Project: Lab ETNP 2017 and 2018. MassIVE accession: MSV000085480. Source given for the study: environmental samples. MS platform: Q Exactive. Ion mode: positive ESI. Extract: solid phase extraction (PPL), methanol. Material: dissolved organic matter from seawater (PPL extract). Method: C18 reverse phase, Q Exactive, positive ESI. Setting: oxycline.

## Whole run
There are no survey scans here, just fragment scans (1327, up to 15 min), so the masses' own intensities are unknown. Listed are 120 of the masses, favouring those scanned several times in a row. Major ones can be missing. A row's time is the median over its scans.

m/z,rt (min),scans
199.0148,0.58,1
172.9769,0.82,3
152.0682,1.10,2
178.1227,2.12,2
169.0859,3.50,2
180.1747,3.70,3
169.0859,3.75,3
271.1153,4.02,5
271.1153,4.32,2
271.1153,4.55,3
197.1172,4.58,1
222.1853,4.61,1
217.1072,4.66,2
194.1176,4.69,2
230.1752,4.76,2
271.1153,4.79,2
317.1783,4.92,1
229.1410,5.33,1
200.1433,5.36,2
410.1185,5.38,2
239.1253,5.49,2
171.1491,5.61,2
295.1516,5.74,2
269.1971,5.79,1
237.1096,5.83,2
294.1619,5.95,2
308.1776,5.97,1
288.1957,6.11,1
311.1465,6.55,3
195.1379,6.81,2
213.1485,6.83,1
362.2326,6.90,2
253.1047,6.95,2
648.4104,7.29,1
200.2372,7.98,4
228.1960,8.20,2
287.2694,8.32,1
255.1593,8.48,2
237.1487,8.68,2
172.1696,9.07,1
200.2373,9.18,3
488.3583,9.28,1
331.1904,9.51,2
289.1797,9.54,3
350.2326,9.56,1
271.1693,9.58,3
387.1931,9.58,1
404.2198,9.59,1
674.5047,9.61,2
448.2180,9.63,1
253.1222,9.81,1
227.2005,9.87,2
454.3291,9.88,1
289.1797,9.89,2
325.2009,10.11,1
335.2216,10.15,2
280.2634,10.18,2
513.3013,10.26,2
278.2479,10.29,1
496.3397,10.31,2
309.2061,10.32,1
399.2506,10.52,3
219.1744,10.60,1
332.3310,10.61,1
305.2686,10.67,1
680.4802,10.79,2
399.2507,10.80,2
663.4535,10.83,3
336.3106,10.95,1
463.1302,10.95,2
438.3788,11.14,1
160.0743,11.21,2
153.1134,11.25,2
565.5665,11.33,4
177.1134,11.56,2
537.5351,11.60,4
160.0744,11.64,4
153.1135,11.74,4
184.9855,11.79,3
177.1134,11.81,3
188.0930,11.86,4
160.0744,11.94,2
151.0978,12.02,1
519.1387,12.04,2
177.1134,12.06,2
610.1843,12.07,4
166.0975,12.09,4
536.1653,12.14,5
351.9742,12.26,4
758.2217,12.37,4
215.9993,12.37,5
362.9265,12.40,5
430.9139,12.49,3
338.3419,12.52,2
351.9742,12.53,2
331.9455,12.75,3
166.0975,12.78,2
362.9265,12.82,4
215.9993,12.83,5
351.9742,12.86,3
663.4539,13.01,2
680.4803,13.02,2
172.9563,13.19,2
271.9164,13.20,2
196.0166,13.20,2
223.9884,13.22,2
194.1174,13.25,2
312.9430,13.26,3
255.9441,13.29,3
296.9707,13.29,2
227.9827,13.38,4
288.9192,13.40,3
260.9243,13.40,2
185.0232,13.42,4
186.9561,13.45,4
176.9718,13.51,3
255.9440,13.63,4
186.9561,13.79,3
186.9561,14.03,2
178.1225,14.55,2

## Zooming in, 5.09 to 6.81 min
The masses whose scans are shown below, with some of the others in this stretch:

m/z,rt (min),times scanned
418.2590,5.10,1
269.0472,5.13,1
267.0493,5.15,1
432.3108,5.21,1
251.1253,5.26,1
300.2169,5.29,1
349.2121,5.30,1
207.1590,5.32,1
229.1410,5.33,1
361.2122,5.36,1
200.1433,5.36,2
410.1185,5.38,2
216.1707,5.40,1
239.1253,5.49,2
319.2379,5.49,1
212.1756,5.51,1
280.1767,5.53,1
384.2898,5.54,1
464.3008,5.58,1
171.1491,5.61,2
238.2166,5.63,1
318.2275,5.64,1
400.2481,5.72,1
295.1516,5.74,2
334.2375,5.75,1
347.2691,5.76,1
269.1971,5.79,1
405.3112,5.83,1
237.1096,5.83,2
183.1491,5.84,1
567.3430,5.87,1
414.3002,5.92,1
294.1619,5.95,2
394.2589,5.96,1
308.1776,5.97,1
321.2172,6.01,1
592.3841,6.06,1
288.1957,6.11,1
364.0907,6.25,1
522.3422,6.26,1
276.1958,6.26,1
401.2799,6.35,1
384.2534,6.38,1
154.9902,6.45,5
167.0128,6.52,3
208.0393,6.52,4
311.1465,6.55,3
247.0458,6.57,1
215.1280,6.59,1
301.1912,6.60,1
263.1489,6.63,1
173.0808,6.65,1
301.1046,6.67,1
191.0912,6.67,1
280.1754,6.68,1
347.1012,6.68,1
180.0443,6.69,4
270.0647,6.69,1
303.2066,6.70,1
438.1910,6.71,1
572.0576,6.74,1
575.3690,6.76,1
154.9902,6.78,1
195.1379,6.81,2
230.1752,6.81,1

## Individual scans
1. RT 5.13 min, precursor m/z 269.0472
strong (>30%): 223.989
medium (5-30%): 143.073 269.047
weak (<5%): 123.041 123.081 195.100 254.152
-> Ranked ion formulas (unconfirmed): C15H10ClN2O+, score 0.33. Neutral losses: C2H7N to 223.989.

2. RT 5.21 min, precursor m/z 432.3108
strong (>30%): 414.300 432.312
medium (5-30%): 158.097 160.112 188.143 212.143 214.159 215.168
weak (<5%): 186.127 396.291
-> The ion is C26H42NO4+.

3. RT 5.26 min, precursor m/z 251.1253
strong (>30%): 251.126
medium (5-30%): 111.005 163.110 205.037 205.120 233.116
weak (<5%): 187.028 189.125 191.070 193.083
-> Ion C12H20NaO4+, likely [M+Na]+ of C12H20O4; structure open.

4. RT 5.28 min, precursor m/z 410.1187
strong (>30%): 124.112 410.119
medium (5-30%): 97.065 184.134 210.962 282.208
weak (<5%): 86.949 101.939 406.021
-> Ranked ion formulas (unconfirmed): C13H26NNaO10P+, score 0.44. Low-mass fragments fit 124.112 C8H14N+, 97.065 C6H9O+.

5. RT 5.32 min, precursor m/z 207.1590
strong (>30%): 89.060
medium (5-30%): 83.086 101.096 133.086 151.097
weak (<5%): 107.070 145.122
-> Triethylene glycol monobutyl ether, CCCCOCCOCCOCCO; C10H22O4, [M+H]+. No standard was run.
Possible structures for C10H22O4 [M+H]+ (probability):
98% Triethylene glycol monobutyl ether, CCCCOCCOCCOCCO
2% other

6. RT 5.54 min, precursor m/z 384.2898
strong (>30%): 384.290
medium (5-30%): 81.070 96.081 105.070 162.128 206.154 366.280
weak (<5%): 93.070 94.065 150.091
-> The ion is C25H38NO2+.

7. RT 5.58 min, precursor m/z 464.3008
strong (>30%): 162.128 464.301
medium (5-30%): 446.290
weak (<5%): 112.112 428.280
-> The ion is C26H42NO6+.

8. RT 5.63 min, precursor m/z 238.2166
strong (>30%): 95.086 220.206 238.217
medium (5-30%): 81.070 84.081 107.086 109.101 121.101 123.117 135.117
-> The ion is C15H28NO+.

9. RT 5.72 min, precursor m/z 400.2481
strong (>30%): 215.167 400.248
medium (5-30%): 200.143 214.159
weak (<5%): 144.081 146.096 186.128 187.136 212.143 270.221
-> Ion formula probably C24H34NO4+.

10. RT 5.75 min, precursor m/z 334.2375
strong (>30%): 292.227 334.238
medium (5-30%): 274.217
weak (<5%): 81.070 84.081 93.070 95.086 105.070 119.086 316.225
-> The ion is C20H32NO3+.

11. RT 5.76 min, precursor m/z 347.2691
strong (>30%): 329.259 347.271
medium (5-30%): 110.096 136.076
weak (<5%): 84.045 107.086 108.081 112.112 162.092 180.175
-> The ion is C21H35N2O2+.

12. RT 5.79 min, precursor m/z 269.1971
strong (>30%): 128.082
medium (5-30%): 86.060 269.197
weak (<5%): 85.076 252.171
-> Ion formula probably C13H25N4O2+.

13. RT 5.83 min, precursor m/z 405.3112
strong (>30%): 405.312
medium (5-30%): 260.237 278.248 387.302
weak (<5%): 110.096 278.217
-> The ion is C24H41N2O3+.

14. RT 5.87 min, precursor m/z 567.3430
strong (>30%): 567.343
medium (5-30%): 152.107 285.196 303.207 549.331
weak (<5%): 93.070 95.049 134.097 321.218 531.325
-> Ion formula probably C33H47N2O6+.

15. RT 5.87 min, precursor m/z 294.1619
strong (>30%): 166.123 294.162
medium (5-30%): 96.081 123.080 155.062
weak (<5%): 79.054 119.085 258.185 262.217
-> Ranked ion formulas (unconfirmed): C17H25ClNO+, score 0.46. Low-mass fragments fit 166.123 C10H16NO+, 123.080 C8H11O+, 96.081 C6H10N+.

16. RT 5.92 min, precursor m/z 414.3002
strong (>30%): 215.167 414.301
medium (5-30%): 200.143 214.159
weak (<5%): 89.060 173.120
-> Ion formula probably C26H40NO3+.

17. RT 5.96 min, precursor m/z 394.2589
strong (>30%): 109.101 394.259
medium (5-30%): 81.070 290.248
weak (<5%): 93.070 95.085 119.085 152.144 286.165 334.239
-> The ion is C22H36NO5+.

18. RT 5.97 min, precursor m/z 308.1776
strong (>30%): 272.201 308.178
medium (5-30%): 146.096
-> Ion C18H27ClNO+, likely [M+H]+ of C18H26ClNO; structure open.

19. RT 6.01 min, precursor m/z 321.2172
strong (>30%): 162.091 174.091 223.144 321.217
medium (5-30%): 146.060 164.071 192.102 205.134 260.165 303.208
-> Ion C18H29N2O3+, likely [M+H]+ of C18H28N2O3; structure open.

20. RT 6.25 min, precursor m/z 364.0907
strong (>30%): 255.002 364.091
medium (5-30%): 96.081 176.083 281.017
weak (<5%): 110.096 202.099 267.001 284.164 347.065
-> Ranked ion formulas (unconfirmed): C12H19N3O8P+, score 0.45; C18H23BrNO2+, score 0.25; C17H15N3NaO5+, score 0.11. Low-mass fragments fit 110.096 C7H12N+, 96.081 C6H10N+.

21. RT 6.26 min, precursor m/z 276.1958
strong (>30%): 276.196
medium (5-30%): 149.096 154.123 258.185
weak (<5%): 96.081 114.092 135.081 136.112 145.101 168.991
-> Ion C17H26NO2+, likely [M+H]+ of C17H25NO2; structure open.
Possible structures for C17H25NO2 [M+H]+ (probability):
12% Magellanine, CC1=CC(=O)C23CC4CN(C)CCC4C2C(O)CC3C1
4% CC1=CC(=O)C23CCCN(C)CC=CC2C(O)CC3C1
84% other

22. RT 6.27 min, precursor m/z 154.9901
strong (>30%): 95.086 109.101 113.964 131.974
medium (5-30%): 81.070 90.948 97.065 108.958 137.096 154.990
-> Probably not a sample metabolite as such: iron adduct ion, FeC4H7N2O+.

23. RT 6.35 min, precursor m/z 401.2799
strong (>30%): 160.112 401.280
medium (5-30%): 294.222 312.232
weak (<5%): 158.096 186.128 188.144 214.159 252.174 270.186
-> Ion C24H37N2O3+, likely [M+H]+ of C24H36N2O3; structure open.

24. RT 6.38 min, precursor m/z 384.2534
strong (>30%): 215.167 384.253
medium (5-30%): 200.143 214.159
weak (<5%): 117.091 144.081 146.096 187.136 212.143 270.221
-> The ion is C24H34NO3+.

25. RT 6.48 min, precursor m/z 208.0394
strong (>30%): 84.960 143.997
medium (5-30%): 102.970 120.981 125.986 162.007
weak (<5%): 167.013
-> Probably not a sample metabolite as such: calcium adduct ion, CaC7H10N3O2+.

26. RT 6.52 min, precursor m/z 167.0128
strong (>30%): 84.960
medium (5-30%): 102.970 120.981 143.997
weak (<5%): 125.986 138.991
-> Likely inorganic or metal-containing ion.

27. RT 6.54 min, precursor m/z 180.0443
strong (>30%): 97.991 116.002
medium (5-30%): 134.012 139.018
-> Probably not a sample metabolite as such: calcium adduct ion, CaC6H10N3O+.

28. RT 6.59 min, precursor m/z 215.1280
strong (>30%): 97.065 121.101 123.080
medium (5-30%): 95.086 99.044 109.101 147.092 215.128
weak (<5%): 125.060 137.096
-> Ion C11H19O4+, likely [M+H]+ of C11H18O4; structure open.

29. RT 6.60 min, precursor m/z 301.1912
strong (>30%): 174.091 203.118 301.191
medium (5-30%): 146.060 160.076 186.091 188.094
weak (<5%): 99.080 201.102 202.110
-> The ion is C18H25N2O2+.

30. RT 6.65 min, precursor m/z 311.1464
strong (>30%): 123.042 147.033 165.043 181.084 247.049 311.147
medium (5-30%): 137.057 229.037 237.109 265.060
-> Ion formula probably C14H24NaO6+. A better scan would help confirm this. Some main peaks are unassigned, so the spectrum may be mixed.

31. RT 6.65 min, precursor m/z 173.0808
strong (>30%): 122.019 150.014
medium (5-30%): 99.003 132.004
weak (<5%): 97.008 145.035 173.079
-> The ion is C8H13O4+. Another ion of the same compound would help confirm this. Some main peaks are unassigned, so the spectrum may be mixed.

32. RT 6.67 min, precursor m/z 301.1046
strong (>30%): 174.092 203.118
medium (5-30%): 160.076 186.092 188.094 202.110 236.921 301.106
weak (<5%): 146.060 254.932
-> The ion is C12H22KO6+. Another ion of the same compound would help confirm this. Some main peaks are unassigned, so the spectrum may be mixed.

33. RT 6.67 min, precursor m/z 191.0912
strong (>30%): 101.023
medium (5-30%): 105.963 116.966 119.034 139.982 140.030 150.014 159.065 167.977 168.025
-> Ion C8H15O5+, likely [M+H]+ of C8H14O5; structure open. Some main peaks are unassigned, so the spectrum may be mixed.

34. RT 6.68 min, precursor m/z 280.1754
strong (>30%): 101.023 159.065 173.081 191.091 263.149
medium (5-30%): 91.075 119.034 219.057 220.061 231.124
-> Ion C12H26NO6+, likely [M+NH4]+ of C12H22O6; structure open.
Possible structures for C12H22O6 [M+NH4]+ (probability):
15% bis(2-methoxypropyl) butanedioate, COC(C)COC(=O)CCC(=O)OCC(C)OC
13% bis(3-methoxypropyl) butanedioate, COCCCOC(=O)CCC(=O)OCCCOC (in silico)
3% bis(2-methoxypropyl) 2-methylpropanedioate, COC(C)COC(=O)C(C)C(=O)OCC(C)OC
3% bis(1-methoxypropan-2-yl) butanedioate, COCC(C)OC(=O)CCC(=O)OC(C)COC (in silico)
66% other

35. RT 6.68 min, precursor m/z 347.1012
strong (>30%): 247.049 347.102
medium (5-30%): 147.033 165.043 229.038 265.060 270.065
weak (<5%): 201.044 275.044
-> Probably not a sample metabolite as such: calcium adduct ion, CaC13H23O8+.

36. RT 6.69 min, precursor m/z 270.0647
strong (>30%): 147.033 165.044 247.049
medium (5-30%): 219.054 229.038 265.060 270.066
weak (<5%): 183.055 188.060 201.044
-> Probably not a sample metabolite as such: calcium adduct ion, CaC10H16NO5+.

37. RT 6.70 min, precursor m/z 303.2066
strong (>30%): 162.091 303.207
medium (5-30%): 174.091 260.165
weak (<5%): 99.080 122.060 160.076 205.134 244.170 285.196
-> Ion C18H27N2O2+, likely [M+H]+ of C18H26N2O2; structure open. Likely class: Indoles and derivatives.

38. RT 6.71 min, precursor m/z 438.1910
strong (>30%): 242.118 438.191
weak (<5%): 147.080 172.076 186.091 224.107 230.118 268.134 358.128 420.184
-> Ion formula probably C25H28NO6+.
Possible structures for C25H27NO6 [M+H]+ (probability):
12% COC1=C(C)C(=O)OC1=C1OC23OC4CC(C2C1C)N1CCC3C41C=CC=CC=CC=O
88% other

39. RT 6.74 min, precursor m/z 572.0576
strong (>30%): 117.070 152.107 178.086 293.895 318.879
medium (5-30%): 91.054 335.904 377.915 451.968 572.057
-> Low-mass fragments fit 152.107 C9H14NO+, 117.070 C9H9+, 91.054 C7H7+.

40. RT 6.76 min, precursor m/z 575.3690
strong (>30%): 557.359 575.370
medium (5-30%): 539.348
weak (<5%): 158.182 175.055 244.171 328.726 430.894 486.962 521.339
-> Ion formula probably C32H51N2O7+.

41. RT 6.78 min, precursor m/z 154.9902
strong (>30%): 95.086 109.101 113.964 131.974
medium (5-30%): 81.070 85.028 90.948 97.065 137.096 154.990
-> Probably not a sample metabolite as such: iron adduct ion, FeC4H7N2O+.

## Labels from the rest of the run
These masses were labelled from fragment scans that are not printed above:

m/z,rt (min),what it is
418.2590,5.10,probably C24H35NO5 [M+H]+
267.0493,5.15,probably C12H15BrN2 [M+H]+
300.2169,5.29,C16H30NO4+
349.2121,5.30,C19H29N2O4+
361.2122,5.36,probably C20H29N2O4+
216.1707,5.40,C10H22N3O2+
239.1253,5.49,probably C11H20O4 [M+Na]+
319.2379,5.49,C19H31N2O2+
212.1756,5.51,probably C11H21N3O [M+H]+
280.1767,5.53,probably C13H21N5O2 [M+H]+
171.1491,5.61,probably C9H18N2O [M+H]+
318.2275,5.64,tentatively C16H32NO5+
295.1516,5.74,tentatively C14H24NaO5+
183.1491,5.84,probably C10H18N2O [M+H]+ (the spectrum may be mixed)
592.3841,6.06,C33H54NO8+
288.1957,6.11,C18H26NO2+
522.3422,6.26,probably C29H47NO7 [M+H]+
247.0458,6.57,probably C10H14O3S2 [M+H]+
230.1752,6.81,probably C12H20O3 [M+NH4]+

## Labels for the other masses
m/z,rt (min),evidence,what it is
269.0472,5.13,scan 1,unlabelled
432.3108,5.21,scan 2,C26H42NO4+
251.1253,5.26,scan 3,probably C12H20O4 [M+Na]+
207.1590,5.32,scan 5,"Triethylene glycol monobutyl ether, C10H22O4 [M+H]+, usually a lab contaminant"
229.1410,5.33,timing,"probably [M+Na]+ of the molecule that gives 207.1590 (Triethylene glycol monobutyl ether), usually a lab contaminant"
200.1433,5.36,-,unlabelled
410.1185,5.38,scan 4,unlabelled
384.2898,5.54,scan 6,C25H38NO2+
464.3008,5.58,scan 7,C26H42NO6+
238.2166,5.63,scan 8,C15H28NO+
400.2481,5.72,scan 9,tentatively C24H34NO4+
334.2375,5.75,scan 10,C20H32NO3+
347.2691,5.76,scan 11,C21H35N2O2+
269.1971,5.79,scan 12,tentatively C13H25N4O2+
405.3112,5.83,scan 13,C24H41N2O3+
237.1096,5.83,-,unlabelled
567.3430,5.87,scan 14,tentatively C33H47N2O6+
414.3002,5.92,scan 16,tentatively C26H40NO3+
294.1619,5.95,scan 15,unlabelled
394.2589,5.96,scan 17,C22H36NO5+
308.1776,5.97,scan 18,probably C18H26ClNO [M+H]+
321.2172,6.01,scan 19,probably C18H28N2O3 [M+H]+
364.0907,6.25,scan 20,unlabelled
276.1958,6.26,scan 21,probably C17H25NO2 [M+H]+
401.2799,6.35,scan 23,probably C24H36N2O3 [M+H]+
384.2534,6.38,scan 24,C24H34NO3+
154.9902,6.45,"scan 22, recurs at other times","probably an iron adduct ion (perhaps background, or a peak's tail)"
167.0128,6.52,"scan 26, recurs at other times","probably an inorganic or metal-containing ion (perhaps background, or a peak's tail)"
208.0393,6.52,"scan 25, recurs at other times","probably a calcium adduct ion (perhaps background, or a peak's tail)"
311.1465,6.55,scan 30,tentatively C14H24NaO6+ (the spectrum may be mixed)
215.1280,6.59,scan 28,probably C11H18O4 [M+H]+
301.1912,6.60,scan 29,C18H25N2O2+
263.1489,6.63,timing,probably [M+H]+ of the molecule that gives 280.1754 (C12H22O6)
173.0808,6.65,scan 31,probably C8H13O4+ (the spectrum may be mixed)
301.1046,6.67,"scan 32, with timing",probably [M+K]+ of the molecule that gives 280.1754 (C12H22O6)
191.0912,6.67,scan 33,probably C8H14O5 [M+H]+ (the spectrum may be mixed)
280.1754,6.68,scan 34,probably C12H22O6 [M+NH4]+
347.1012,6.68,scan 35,probably a calcium adduct ion
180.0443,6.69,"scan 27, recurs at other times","probably a calcium adduct ion (perhaps background, or a peak's tail)"
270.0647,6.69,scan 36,probably a calcium adduct ion
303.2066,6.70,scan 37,probably C18H26N2O2 [M+H]+
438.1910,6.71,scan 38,tentatively C25H28NO6+
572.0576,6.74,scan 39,unlabelled
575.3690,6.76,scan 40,tentatively C32H51N2O7+
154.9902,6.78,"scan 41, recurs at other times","probably an iron adduct ion (perhaps background, or a peak's tail)"
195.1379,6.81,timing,probably [M+H-H2O]+ of the molecule that gives 230.1752 (C12H20O3)

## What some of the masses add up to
- At 5.32 min, 2 masses probably come from one molecule, Triethylene glycol monobutyl ether (C10H22O4), usually a lab contaminant: 207.1590 [M+H]+ and 229.1410 [M+Na]+.
- At 6.68 min, 3 masses probably come from one molecule, C12H22O6: 280.1754 [M+NH4]+, 263.1489 [M+H]+ and 301.1046 [M+K]+.
- At 6.81 min, 2 masses probably come from one molecule, C12H20O3: 230.1752 [M+NH4]+ and 195.1379 [M+H-H2O]+.